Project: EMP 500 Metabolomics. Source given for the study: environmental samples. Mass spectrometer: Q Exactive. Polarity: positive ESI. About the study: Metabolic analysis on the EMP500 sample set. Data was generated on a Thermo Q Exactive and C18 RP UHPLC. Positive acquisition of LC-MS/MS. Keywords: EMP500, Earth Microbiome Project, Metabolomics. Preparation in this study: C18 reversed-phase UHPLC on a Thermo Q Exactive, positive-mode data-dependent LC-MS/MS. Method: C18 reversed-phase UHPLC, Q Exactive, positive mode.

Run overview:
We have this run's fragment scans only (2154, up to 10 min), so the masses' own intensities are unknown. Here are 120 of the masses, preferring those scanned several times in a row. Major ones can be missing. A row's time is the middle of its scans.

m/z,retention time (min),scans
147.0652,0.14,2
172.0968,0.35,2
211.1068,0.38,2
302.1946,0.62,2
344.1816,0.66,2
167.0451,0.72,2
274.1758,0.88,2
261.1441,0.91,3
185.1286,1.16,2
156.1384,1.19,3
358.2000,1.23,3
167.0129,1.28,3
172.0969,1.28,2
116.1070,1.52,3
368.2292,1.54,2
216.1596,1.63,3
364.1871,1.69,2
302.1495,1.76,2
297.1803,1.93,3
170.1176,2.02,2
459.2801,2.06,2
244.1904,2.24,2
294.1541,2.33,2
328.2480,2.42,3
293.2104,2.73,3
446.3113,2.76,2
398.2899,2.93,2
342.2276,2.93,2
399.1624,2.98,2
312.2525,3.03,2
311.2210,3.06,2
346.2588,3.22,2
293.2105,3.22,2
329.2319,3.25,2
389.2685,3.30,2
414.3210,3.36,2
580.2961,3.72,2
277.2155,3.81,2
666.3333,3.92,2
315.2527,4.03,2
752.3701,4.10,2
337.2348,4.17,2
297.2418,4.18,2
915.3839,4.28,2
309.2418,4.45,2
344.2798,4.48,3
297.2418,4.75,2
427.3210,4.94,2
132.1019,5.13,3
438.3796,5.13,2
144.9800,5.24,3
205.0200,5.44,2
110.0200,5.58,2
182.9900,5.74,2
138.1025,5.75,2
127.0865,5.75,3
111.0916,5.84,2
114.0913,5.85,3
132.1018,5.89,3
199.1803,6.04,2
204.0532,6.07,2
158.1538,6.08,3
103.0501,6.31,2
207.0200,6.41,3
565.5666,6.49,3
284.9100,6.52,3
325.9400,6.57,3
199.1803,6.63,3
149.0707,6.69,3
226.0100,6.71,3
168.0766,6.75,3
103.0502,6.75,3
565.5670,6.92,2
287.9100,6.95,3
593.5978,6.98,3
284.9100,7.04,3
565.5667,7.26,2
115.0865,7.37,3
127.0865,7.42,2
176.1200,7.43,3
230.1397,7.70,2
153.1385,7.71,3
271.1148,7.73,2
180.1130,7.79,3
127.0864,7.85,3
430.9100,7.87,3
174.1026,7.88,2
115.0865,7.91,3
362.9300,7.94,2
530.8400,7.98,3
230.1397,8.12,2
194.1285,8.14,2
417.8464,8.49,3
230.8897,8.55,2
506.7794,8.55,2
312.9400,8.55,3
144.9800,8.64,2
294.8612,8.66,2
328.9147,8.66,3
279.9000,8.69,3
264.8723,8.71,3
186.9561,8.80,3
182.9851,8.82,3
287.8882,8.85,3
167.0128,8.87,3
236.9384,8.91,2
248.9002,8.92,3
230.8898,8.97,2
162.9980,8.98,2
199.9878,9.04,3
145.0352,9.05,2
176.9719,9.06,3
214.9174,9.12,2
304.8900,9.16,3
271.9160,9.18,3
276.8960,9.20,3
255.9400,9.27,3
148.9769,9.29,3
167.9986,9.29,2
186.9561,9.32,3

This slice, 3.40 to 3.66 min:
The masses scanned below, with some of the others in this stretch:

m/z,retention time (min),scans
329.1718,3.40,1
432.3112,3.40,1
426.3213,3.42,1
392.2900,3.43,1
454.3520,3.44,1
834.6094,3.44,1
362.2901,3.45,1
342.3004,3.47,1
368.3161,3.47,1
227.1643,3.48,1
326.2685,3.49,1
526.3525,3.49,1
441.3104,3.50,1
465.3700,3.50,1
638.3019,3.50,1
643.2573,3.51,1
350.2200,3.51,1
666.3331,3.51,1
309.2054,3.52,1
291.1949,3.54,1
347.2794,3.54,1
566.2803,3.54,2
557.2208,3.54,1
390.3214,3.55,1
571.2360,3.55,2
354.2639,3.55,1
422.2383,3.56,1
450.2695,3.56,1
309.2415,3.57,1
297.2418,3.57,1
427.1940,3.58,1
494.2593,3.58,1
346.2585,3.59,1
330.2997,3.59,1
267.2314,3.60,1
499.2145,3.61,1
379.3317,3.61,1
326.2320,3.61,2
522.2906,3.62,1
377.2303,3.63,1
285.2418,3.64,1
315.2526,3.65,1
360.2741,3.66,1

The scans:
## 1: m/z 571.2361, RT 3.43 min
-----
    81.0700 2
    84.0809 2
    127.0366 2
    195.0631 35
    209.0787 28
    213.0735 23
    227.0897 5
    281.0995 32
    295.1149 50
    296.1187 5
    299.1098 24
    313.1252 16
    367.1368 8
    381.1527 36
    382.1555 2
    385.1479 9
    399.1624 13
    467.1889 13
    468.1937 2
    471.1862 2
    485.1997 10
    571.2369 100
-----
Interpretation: Likely formula C25H40O13 ([M+Na]+, ion C25H40NaO13+). Likely class: Carboxylic acids and derivatives.
Assigned peaks: 127.0366: C4H8NaO3+; 195.0631: C8H12NaO4+; 209.0787: C9H14NaO4+; 213.0735: C8H14NaO5+; 227.0897: C9H16NaO5+; 281.0995: C12H18NaO6+; 295.1149: C13H20NaO6+; 299.1098: C12H20NaO7+; 313.1252: C13H22NaO7+; 367.1368: C16H24NaO8+; 399.1624: C17H28NaO9+; 571.2369: C25H40NaO13+ precursor
Ranked candidates for C25H40O13 [M+Na]+: COC(=O)CC(C)OC(=O)CC(C)OC(=O)CC(C)OC(=O)CC(C)OC(=O)CC(C)OC(=O)CC(C)O (in silico), p=0.18; CCC(O)C(=O)OC(CC)C(=O)OC(CC)C(=O)OC(CC)C(=O)OC(CC)C(=O)OC(CC)C(=O)OC, p=0.04; not listed, p=0.78

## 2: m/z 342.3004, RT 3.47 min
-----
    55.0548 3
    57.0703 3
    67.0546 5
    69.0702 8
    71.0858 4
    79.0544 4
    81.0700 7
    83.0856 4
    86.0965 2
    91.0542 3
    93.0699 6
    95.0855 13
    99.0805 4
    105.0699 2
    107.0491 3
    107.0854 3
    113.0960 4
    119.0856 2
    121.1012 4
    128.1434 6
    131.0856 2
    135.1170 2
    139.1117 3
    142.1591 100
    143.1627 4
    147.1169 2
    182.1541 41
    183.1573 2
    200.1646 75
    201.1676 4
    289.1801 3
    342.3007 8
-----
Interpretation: Best ion formula, uncertain: C20H40NO3+.
Assigned peaks: 67.0546: C5H7+; 69.0702: C5H9+; 81.0700: C6H9+; 83.0856: C6H11+; 93.0699: C7H9+; 95.0855: C7H11+; 128.1434: C8H18N+; 142.1591: C9H20N+; 182.1541: C11H20NO+; 200.1646: C11H22NO2+; 342.3007: C20H40NO3+ precursor

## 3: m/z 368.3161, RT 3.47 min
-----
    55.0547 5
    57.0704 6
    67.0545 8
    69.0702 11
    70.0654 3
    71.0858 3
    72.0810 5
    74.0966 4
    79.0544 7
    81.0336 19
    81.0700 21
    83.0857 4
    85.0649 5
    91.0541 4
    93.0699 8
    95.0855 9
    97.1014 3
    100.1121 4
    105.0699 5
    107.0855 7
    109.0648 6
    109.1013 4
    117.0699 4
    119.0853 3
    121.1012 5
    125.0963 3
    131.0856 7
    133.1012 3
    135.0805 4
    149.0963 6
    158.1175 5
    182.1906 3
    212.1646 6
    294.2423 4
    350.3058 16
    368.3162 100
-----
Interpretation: The ion is C22H42NO3+.
Assigned peaks: 55.0547: C4H7+; 57.0704: C4H9+; 67.0545: C5H7+; 69.0702: C5H9+; 70.0654: C4H8N+; 71.0858: C5H11+; 72.0810: C4H10N+; 74.0966: C4H12N+; 79.0544: C6H7+; 81.0336: C5H5O+; 81.0700: C6H9+; 83.0857: C6H11+; 85.0649: C5H9O+; 91.0541: C7H7+; 93.0699: C7H9+; 95.0855: C7H11+; 97.1014: C7H13+; 100.1121: C6H14N+; 105.0699: C8H9+; 107.0855: C8H11+; 109.0648: C7H9O+; 109.1013: C8H13+; 117.0699: C9H9+; 119.0853: C9H11+; 121.1012: C9H13+; 125.0963: C8H13O+; 131.0856: C10H11+; 133.1012: C10H13+; 135.0805: C9H11O+; 149.0963: C10H13O+; 158.1175: C8H16NO2+; 182.1906: C12H24N+; 212.1646: C12H22NO2+; 294.2423: C18H32NO2+ (loss of C4H10O); 350.3058: C22H40NO2+ (loss of H2O); 368.3162: C22H42NO3+ precursor

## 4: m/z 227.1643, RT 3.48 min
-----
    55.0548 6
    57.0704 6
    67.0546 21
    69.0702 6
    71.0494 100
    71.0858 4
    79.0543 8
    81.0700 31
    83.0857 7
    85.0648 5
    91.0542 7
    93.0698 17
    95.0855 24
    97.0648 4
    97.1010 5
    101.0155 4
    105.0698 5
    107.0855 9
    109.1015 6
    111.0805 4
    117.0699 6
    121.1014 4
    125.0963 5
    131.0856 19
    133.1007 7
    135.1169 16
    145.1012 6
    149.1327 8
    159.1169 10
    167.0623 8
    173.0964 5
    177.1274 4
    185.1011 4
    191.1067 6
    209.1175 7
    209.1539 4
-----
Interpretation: The ion is C13H23O3+.
Assigned peaks: 55.0548: C4H7+; 57.0704: C4H9+; 67.0546: C5H7+; 69.0702: C5H9+; 71.0494: C4H7O+; 71.0858: C5H11+; 79.0543: C6H7+; 81.0700: C6H9+; 83.0857: C6H11+; 85.0648: C5H9O+; 91.0542: C7H7+; 93.0698: C7H9+; 95.0855: C7H11+; 97.0648: C6H9O+; 97.1010: C7H13+; 105.0698: C8H9+; 107.0855: C8H11+; 109.1015: C8H13+; 111.0805: C7H11O+; 117.0699: C9H9+; 121.1014: C9H13+; 125.0963: C8H13O+; 131.0856: C10H11+; 133.1007: C10H13+; 135.1169: C10H15+ (loss of C3H8O3); 145.1012: C11H13+; 149.1327: C11H17+ (loss of C2H6O3); 159.1169: C12H15+; 177.1274: C12H17O+; 209.1539: C13H21O2+ (loss of H2O)

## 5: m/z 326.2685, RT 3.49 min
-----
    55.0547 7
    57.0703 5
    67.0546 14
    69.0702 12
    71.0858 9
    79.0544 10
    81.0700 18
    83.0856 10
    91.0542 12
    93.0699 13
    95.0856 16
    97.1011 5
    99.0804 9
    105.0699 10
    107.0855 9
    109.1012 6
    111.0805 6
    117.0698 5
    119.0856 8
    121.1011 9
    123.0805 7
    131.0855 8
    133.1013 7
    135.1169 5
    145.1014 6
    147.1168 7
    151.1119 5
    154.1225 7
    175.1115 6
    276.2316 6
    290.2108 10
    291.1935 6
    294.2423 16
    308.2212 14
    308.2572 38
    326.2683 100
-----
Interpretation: The ion is C19H36NO3+. May be an in-source fragment.
Assigned peaks: 55.0547: C4H7+; 57.0703: C4H9+; 67.0546: C5H7+; 69.0702: C5H9+; 71.0858: C5H11+; 79.0544: C6H7+; 81.0700: C6H9+; 83.0856: C6H11+; 91.0542: C7H7+; 93.0699: C7H9+; 95.0856: C7H11+; 97.1011: C7H13+; 99.0804: C6H11O+; 105.0699: C8H9+; 107.0855: C8H11+; 109.1012: C8H13+; 111.0805: C7H11O+; 117.0698: C9H9+; 119.0856: C9H11+; 121.1011: C9H13+; 123.0805: C8H11O+; 131.0855: C10H11+; 133.1013: C10H13+; 135.1169: C10H15+; 145.1014: C11H13+; 147.1168: C11H15+; 151.1119: C10H15O+; 154.1225: C9H16NO+; 175.1115: C12H15O+; 276.2316: C18H30NO+; 294.2423: C18H32NO2+ (loss of CH4O); 308.2572: C19H34NO2+ (loss of H2O); 326.2683: C19H36NO3+ precursor

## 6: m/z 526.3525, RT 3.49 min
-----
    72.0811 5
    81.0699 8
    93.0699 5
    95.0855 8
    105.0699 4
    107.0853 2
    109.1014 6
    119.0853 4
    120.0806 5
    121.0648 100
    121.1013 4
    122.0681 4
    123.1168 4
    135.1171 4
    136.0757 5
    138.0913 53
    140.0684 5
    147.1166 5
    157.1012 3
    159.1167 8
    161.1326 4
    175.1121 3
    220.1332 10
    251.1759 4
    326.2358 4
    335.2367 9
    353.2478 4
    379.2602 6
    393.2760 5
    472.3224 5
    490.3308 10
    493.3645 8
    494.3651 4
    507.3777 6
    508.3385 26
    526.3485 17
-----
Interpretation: Likely formula C32H47NO5 ([M+H]+, ion C32H48NO5+).
Assigned peaks: 72.0811: C4H10N+; 81.0699: C6H9+; 93.0699: C7H9+; 95.0855: C7H11+; 109.1014: C8H13+; 120.0806: C8H10N+; 121.0648: C8H9O+; 121.1013: C9H13+; 123.1168: C9H15+; 136.0757: C8H10NO+; 138.0913: C8H12NO+; 147.1166: C11H15+; 159.1167: C12H15+; 220.1332: C13H18NO2+; 335.2367: C24H31O+; 353.2478: C24H33O2+; 472.3224: C32H42NO2+ (loss of 3 H2O); 490.3308: C32H44NO3+ (loss of 2 H2O); 526.3485: C32H48NO5+ precursor
Ranked candidates for C32H47NO5 [M+H]+: CC(CCC(=O)NCCc1ccc(O)cc1)C1CCC2C3C(=O)C(O)C4CC(O)CCC4(C)C3CCC12C (in silico), p=0.10; not listed, p=0.90

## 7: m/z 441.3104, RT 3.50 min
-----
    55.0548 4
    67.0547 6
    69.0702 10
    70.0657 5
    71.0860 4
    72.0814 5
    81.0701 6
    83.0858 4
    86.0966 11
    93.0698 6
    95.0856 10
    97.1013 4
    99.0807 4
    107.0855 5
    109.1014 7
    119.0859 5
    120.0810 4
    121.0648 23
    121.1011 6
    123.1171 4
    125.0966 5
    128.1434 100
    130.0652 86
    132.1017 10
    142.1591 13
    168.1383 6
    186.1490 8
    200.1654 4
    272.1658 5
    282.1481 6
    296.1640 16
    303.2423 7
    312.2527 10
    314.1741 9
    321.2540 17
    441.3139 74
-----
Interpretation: The ion is C27H41N2O3+.
Assigned peaks: 67.0547: C5H7+; 69.0702: C5H9+; 70.0657: C4H8N+; 72.0814: C4H10N+; 81.0701: C6H9+; 86.0966: C5H12N+; 93.0698: C7H9+; 95.0856: C7H11+; 99.0807: C6H11O+; 107.0855: C8H11+; 109.1014: C8H13+; 119.0859: C9H11+; 121.0648: C8H9O+; 121.1011: C9H13+; 125.0966: C8H13O+; 128.1434: C8H18N+; 130.0652: C9H8N+; 132.1017: C6H14NO2+; 142.1591: C9H20N+; 168.1383: C10H18NO+; 186.1490: C10H20NO2+; 200.1654: C11H22NO2+; 272.1658: C17H22NO2+; 282.1481: C18H20NO2+; 296.1640: C19H22NO2+; 303.2423: C19H31N2O+; 312.2527: C18H34NO3+; 314.1741: C19H24NO3+; 321.2540: C19H33N2O2+; 441.3139: C27H41N2O3+ precursor

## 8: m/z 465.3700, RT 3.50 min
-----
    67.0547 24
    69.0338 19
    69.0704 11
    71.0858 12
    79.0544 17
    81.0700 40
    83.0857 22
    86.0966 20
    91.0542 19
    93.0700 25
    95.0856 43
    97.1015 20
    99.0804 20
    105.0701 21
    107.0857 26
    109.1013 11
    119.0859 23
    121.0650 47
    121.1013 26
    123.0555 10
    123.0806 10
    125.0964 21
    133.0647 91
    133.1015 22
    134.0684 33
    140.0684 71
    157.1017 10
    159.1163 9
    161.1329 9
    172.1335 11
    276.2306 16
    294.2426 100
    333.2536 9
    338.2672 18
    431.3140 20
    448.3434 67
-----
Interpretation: Precursor loses NH3 to 448.3434. By mass alone: 172.1335 C9H18NO2+, 161.1329 C12H17+, 159.1163 C12H15+, 157.1017 C12H13+, 133.1015 C10H13+, 125.0964 C8H13O+, 123.0806 C8H11O+, 123.0555 C6H7N2O+, 121.1013 C9H13+, 121.0650 C8H9O+, 119.0859 C9H11+, 109.1013 C8H13+, 107.0857 C8H11+, 105.0701 C8H9+, 97.1015 C7H13+, 95.0856 C7H11+, 93.0700 C7H9+, 91.0542 C7H7+, 86.0966 C5H12N+, 83.0857 C6H11+, 81.0700 C6H9+, 79.0544 C6H7+, 71.0858 C5H11+, 69.0704 C5H9+, 69.0338 C4H5O+, 67.0547 C5H7+. Commonly read as 91.0542 (benzyl or tropylium), 86.0966 (leucine or isoleucine immonium), though other structures fit.

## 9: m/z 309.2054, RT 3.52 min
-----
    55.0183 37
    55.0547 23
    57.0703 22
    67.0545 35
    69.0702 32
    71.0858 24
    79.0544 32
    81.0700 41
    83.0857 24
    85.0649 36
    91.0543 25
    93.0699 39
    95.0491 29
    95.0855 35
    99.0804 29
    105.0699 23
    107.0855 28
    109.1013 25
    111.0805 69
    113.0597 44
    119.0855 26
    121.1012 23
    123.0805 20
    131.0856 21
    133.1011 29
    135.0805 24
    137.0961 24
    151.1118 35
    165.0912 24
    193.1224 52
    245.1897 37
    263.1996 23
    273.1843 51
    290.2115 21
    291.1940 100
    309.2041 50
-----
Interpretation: A weak lead: FA 18:4;O2, C18H28O4, [M+H]+.
Assigned peaks: 55.0183: C3H3O+; 55.0547: C4H7+; 57.0703: C4H9+; 67.0545: C5H7+; 69.0702: C5H9+; 71.0858: C5H11+; 79.0544: C6H7+; 81.0700: C6H9+; 83.0857: C6H11+; 85.0649: C5H9O+; 91.0543: C7H7+; 93.0699: C7H9+; 95.0491: C6H7O+; 95.0855: C7H11+; 99.0804: C6H11O+; 105.0699: C8H9+; 107.0855: C8H11+; 109.1013: C8H13+; 111.0805: C7H11O+; 113.0597: C6H9O2+; 119.0855: C9H11+; 121.1012: C9H13+; 123.0805: C8H11O+; 131.0856: C10H11+; 133.1011: C10H13+; 135.0805: C9H11O+; 137.0961: C9H13O+; 151.1118: C10H15O+; 165.0912: C10H13O2+; 193.1224: C12H17O2+; 245.1897: C17H25O+ (loss of CH2O2 + H2O); 263.1996: C17H27O2+ (loss of CH2O2); 273.1843: C18H25O2+ (loss of 2 H2O); 291.1940: C18H27O3+ (loss of H2O); 309.2041: C18H29O4+ precursor

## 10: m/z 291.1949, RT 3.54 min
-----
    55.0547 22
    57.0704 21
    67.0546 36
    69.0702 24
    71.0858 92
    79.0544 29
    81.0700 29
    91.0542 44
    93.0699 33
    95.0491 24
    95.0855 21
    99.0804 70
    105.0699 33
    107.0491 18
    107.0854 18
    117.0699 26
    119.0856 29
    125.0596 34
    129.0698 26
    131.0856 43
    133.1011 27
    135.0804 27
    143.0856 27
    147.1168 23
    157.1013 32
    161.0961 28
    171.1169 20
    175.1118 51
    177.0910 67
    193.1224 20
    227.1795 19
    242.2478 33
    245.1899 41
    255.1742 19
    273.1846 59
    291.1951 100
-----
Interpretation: Elutes with scan 9, and the two masses fit one molecule, C18H28O4, as [M+H]+ there and [M+H-H2O]+ here. That would make the ion C18H27O3+.
Assigned peaks: 55.0547: C4H7+; 57.0704: C4H9+; 67.0546: C5H7+; 69.0702: C5H9+; 71.0858: C5H11+; 79.0544: C6H7+; 81.0700: C6H9+; 91.0542: C7H7+; 93.0699: C7H9+; 95.0491: C6H7O+; 95.0855: C7H11+; 99.0804: C6H11O+; 105.0699: C8H9+; 107.0491: C7H7O+; 107.0854: C8H11+; 117.0699: C9H9+; 119.0856: C9H11+; 125.0596: C7H9O2+; 129.0698: C10H9+; 131.0856: C10H11+; 133.1011: C10H13+; 135.0804: C9H11O+; 143.0856: C11H11+; 147.1168: C11H15+; 157.1013: C12H13+; 161.0961: C11H13O+; 171.1169: C13H15+; 175.1118: C12H15O+; 177.0910: C11H13O2+; 193.1224: C12H17O2+ (loss of C6H10O); 227.1795: C17H23+ (loss of CH2O2 + H2O); 245.1899: C17H25O+ (loss of CH2O2); 255.1742: C18H23O+ (loss of 2 H2O); 273.1846: C18H25O2+ (loss of H2O); 291.1951: C18H27O3+ precursor

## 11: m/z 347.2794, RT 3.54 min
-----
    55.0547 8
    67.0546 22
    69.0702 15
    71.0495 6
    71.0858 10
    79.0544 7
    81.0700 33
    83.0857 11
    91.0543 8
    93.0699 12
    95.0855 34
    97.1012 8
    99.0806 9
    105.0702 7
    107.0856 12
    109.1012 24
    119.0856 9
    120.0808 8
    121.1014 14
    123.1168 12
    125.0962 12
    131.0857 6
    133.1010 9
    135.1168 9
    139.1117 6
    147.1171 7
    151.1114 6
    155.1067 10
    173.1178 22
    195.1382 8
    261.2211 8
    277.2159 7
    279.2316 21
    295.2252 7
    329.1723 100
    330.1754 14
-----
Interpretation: Likely formula C19H38O5 ([M+H]+, ion C19H39O5+). Likely class: Fatty Acyls.
Assigned peaks: 55.0547: C4H7+; 67.0546: C5H7+; 69.0702: C5H9+; 71.0495: C4H7O+; 71.0858: C5H11+; 79.0544: C6H7+; 81.0700: C6H9+; 83.0857: C6H11+; 91.0543: C7H7+; 93.0699: C7H9+; 95.0855: C7H11+; 97.1012: C7H13+; 99.0806: C6H11O+; 105.0702: C8H9+; 107.0856: C8H11+; 109.1012: C8H13+; 119.0856: C9H11+; 121.1014: C9H13+; 123.1168: C9H15+; 125.0962: C8H13O+; 131.0857: C10H11+; 133.1010: C10H13+; 135.1168: C10H15+; 139.1117: C9H15O+; 147.1171: C11H15+; 151.1114: C10H15O+; 155.1067: C9H15O2+; 173.1178: C9H17O3+; 261.2211: C18H29O+; 277.2159: C18H29O2+; 279.2316: C18H31O2+

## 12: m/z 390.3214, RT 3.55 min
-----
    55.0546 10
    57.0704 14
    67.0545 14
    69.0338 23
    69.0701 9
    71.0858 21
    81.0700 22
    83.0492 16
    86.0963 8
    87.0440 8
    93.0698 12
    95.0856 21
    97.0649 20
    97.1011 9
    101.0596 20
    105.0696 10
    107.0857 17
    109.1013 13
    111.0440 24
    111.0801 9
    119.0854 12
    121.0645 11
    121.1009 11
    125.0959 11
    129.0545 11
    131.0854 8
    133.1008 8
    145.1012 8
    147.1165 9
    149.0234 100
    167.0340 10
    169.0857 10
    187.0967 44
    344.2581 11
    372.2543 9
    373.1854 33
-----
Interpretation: Likely formula C21H40O5 ([M+NH4]+, ion C21H44NO5+). A better scan would help confirm this.
Assigned peaks: 55.0546: C4H7+; 57.0704: C4H9+; 67.0545: C5H7+; 69.0338: C4H5O+; 69.0701: C5H9+; 71.0858: C5H11+; 81.0700: C6H9+; 83.0492: C5H7O+; 87.0440: C4H7O2+; 93.0698: C7H9+; 95.0856: C7H11+; 97.0649: C6H9O+; 97.1011: C7H13+; 101.0596: C5H9O2+; 105.0696: C8H9+; 107.0857: C8H11+; 109.1013: C8H13+; 111.0440: C6H7O2+; 111.0801: C7H11O+; 119.0854: C9H11+; 121.0645: C8H9O+; 121.1009: C9H13+; 125.0959: C8H13O+; 129.0545: C6H9O3+; 131.0854: C10H11+; 133.1008: C10H13+; 145.1012: C11H13+; 147.1165: C11H15+; 169.0857: C9H13O3+; 187.0967: C9H15O4+

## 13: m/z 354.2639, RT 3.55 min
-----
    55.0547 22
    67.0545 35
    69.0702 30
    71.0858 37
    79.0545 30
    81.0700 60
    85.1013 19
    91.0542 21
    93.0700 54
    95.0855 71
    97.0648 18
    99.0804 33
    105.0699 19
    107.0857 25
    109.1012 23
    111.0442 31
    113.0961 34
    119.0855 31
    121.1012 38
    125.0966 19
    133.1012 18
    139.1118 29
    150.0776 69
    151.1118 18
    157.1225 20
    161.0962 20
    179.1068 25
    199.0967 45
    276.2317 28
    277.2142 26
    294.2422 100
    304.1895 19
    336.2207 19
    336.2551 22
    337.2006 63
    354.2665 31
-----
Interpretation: The ion is C20H36NO4+.
Assigned peaks: 55.0547: C4H7+; 67.0545: C5H7+; 69.0702: C5H9+; 71.0858: C5H11+; 79.0545: C6H7+; 81.0700: C6H9+; 85.1013: C6H13+; 91.0542: C7H7+; 93.0700: C7H9+; 95.0855: C7H11+; 97.0648: C6H9O+; 99.0804: C6H11O+; 105.0699: C8H9+; 107.0857: C8H11+; 109.1012: C8H13+; 111.0442: C6H7O2+; 113.0961: C7H13O+; 119.0855: C9H11+; 121.1012: C9H13+; 125.0966: C8H13O+; 133.1012: C10H13+; 139.1118: C9H15O+; 151.1118: C10H15O+; 157.1225: C9H17O2+; 161.0962: C11H13O+; 179.1068: C11H15O2+; 199.0967: C10H15O4+; 276.2317: C18H30NO+ (loss of C2H6O3); 294.2422: C18H32NO2+ (loss of C2H4O2); 336.2551: C20H34NO3+ (loss of H2O); 354.2665: C20H36NO4+ precursor

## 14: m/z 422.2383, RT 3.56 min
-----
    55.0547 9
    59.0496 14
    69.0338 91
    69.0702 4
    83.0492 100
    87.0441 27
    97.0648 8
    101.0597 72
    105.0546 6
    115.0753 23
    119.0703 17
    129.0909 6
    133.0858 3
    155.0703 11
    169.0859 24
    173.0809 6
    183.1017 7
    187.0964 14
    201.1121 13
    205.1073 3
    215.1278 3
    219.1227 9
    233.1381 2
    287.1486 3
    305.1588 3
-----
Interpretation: Likely formula C19H32O9 ([M+NH4]+, ion C19H36NO9+). Likely class: Carboxylic acids and derivatives.
Assigned peaks: 55.0547: C4H7+; 59.0496: C3H7O+; 69.0338: C4H5O+; 69.0702: C5H9+; 83.0492: C5H7O+; 87.0441: C4H7O2+; 97.0648: C6H9O+; 101.0597: C5H9O2+; 105.0546: C4H9O3+; 115.0753: C6H11O2+; 119.0703: C5H11O3+; 129.0909: C7H13O2+; 155.0703: C8H11O3+; 169.0859: C9H13O3+; 173.0809: C8H13O4+; 183.1017: C10H15O3+; 187.0964: C9H15O4+; 201.1121: C10H17O4+; 219.1227: C10H19O5+

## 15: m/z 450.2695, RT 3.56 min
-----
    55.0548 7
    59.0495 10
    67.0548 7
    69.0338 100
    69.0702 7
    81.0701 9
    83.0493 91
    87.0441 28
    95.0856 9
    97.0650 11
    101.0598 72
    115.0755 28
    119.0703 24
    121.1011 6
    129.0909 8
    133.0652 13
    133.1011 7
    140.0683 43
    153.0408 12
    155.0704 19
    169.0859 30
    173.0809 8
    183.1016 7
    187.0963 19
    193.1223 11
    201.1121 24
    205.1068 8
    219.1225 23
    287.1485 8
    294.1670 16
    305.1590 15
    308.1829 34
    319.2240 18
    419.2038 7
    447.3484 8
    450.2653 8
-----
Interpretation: Likely formula C21H36O9 ([M+NH4]+, ion C21H40NO9+).
Assigned peaks: 55.0548: C4H7+; 59.0495: C3H7O+; 67.0548: C5H7+; 69.0338: C4H5O+; 69.0702: C5H9+; 81.0701: C6H9+; 83.0493: C5H7O+; 87.0441: C4H7O2+; 95.0856: C7H11+; 97.0650: C6H9O+; 101.0598: C5H9O2+; 115.0755: C6H11O2+; 119.0703: C5H11O3+; 121.1011: C9H13+; 129.0909: C7H13O2+; 133.0652: C9H9O+; 133.1011: C10H13+; 155.0704: C8H11O3+; 169.0859: C9H13O3+; 173.0809: C8H13O4+; 183.1016: C10H15O3+; 187.0963: C9H15O4+; 193.1223: C12H17O2+; 201.1121: C10H17O4+; 205.1068: C9H17O5+; 219.1225: C10H19O5+; 287.1485: C14H23O6+; 305.1590: C14H25O7+; 450.2653: C21H40NO9+ precursor

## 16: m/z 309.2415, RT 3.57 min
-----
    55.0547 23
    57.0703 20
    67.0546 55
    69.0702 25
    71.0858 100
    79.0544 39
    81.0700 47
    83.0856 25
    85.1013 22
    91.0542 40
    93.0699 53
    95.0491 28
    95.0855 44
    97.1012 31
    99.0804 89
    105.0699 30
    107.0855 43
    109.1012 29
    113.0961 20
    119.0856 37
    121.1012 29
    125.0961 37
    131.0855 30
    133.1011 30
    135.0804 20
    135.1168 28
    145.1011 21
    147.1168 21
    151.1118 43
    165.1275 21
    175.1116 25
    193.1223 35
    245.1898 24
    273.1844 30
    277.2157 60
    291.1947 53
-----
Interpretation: A weak lead: FA 18:3;O methyl ester, C19H32O3, [M+H]+.
Assigned peaks: 55.0547: C4H7+; 57.0703: C4H9+; 67.0546: C5H7+; 69.0702: C5H9+; 71.0858: C5H11+; 79.0544: C6H7+; 81.0700: C6H9+; 83.0856: C6H11+; 85.1013: C6H13+; 91.0542: C7H7+; 93.0699: C7H9+; 95.0491: C6H7O+; 95.0855: C7H11+; 97.1012: C7H13+; 99.0804: C6H11O+; 105.0699: C8H9+; 107.0855: C8H11+; 109.1012: C8H13+; 113.0961: C7H13O+; 119.0856: C9H11+; 121.1012: C9H13+; 125.0961: C8H13O+; 131.0855: C10H11+; 133.1011: C10H13+; 135.0804: C9H11O+; 135.1168: C10H15+; 145.1011: C11H13+; 147.1168: C11H15+; 151.1118: C10H15O+; 165.1275: C11H17O+; 193.1223: C12H17O2+; 245.1898: C17H25O+; 277.2157: C18H29O2+ (loss of CH4O)

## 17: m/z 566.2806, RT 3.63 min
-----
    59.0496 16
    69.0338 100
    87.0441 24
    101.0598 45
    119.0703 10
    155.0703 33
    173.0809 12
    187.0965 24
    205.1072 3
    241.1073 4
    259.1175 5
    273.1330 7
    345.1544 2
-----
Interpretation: Elutes with scan 1, and the two masses fit one molecule, C25H40O13, as [M+Na]+ there and [M+NH4]+ here. So this ion is probably C25H44NO13+.
Assigned peaks: 59.0496: C3H7O+; 69.0338: C4H5O+; 87.0441: C4H7O2+; 101.0598: C5H9O2+; 119.0703: C5H11O3+; 155.0703: C8H11O3+; 173.0809: C8H13O4+; 187.0965: C9H15O4+; 259.1175: C12H19O6+; 273.1330: C13H21O6+

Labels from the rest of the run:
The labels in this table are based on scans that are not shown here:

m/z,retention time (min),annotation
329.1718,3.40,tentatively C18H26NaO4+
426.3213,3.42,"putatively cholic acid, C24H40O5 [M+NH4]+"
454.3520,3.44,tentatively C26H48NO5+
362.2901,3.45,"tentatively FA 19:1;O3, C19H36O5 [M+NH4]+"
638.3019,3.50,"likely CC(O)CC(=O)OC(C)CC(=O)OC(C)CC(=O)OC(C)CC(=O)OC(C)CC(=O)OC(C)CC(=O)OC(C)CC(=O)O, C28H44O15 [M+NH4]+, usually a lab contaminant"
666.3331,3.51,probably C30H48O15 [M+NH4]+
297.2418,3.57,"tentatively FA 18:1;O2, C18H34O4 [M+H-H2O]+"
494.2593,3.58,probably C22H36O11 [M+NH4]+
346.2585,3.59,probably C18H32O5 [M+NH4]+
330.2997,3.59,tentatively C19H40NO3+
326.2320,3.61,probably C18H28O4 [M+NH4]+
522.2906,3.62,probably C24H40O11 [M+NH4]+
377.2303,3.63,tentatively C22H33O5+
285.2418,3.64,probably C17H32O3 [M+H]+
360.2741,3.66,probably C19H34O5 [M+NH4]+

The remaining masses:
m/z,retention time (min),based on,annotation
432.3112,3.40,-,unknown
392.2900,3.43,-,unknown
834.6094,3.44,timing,probably [2M+NH4]+ of the molecule that gives 426.3213 (putatively cholic acid)
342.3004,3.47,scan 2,tentatively C20H40NO3+
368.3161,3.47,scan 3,C22H42NO3+
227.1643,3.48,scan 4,C13H23O3+
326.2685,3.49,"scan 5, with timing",probably [M+NH4]+ of the molecule that gives 309.2415 (tentatively FA 18:3;O methyl ester)
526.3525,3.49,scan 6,probably C32H47NO5 [M+H]+
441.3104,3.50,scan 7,C27H41N2O3+
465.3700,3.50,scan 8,unknown
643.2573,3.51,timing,"probably [M+Na]+ of the molecule that gives 638.3019 (C28H44O15), usually a lab contaminant"
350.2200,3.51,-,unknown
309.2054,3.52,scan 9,"tentatively FA 18:4;O2, C18H28O4 [M+H]+"
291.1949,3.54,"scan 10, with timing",probably [M+H-H2O]+ of the molecule that gives 309.2054 (tentatively FA 18:4;O2)
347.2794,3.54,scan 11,probably C19H38O5 [M+H]+
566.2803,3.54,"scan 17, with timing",probably [M+NH4]+ of the molecule that gives 571.2360 (C25H40O13)
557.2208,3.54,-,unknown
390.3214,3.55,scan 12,probably C21H40O5 [M+NH4]+
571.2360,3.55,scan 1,probably C25H40O13 [M+Na]+
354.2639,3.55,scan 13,C20H36NO4+
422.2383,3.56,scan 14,probably C19H32O9 [M+NH4]+
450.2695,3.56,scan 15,probably C21H36O9 [M+NH4]+
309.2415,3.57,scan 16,"tentatively FA 18:3;O methyl ester, C19H32O3 [M+H]+"
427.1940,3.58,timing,probably [M+Na]+ of the molecule that gives 422.2383 (C19H32O9)
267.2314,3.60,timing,probably [M+H-H2O]+ of the molecule that gives 285.2418 (C17H32O3)
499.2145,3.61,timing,probably [M+Na]+ of the molecule that gives 494.2593 (C22H36O11)
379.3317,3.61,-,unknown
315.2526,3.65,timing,probably [M+H]+ of the molecule that gives 297.2418 (tentatively FA 18:1;O2)

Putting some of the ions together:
- At 3.42 min, 2 masses probably come from one molecule, putatively cholic acid (C24H40O5): 426.3213 [M+NH4]+ and 834.6094 [2M+NH4]+.
- At 3.50 min, 2 masses probably come from one molecule, likely CC(O)CC(=O)OC(C)CC(=O)OC(C)CC(=O)OC(C)CC(=O)OC(C)CC(=O)OC(C)CC(=O)OC(C)CC(=O)O (C28H44O15), usually a lab contaminant: 638.3019 [M+NH4]+ and 643.2573 [M+Na]+.
- At 3.52 min, 2 masses probably come from one molecule, tentatively FA 18:4;O2 (C18H28O4): 309.2054 [M+H]+ and 291.1949 [M+H-H2O]+.
- At 3.55 min, 2 masses probably come from one molecule, C25H40O13: 571.2360 [M+Na]+ and 566.2803 [M+NH4]+.
- At 3.56 min, 2 masses probably come from one molecule, C19H32O9: 422.2383 [M+NH4]+ and 427.1940 [M+Na]+.
- At 3.57 min, 2 masses probably come from one molecule, tentatively FA 18:3;O methyl ester (C19H32O3): 309.2415 [M+H]+ and 326.2685 [M+NH4]+.
- At 3.57 min, 2 masses probably come from one molecule, tentatively FA 18:1;O2 (C18H34O4): 297.2418 [M+H-H2O]+ and 315.2526 [M+H]+.
- At 3.58 min, 2 masses probably come from one molecule, C22H36O11: 494.2593 [M+NH4]+ and 499.2145 [M+Na]+.
- At 3.64 min, 2 masses probably come from one molecule, C17H32O3: 285.2418 [M+H]+ and 267.2314 [M+H-H2O]+.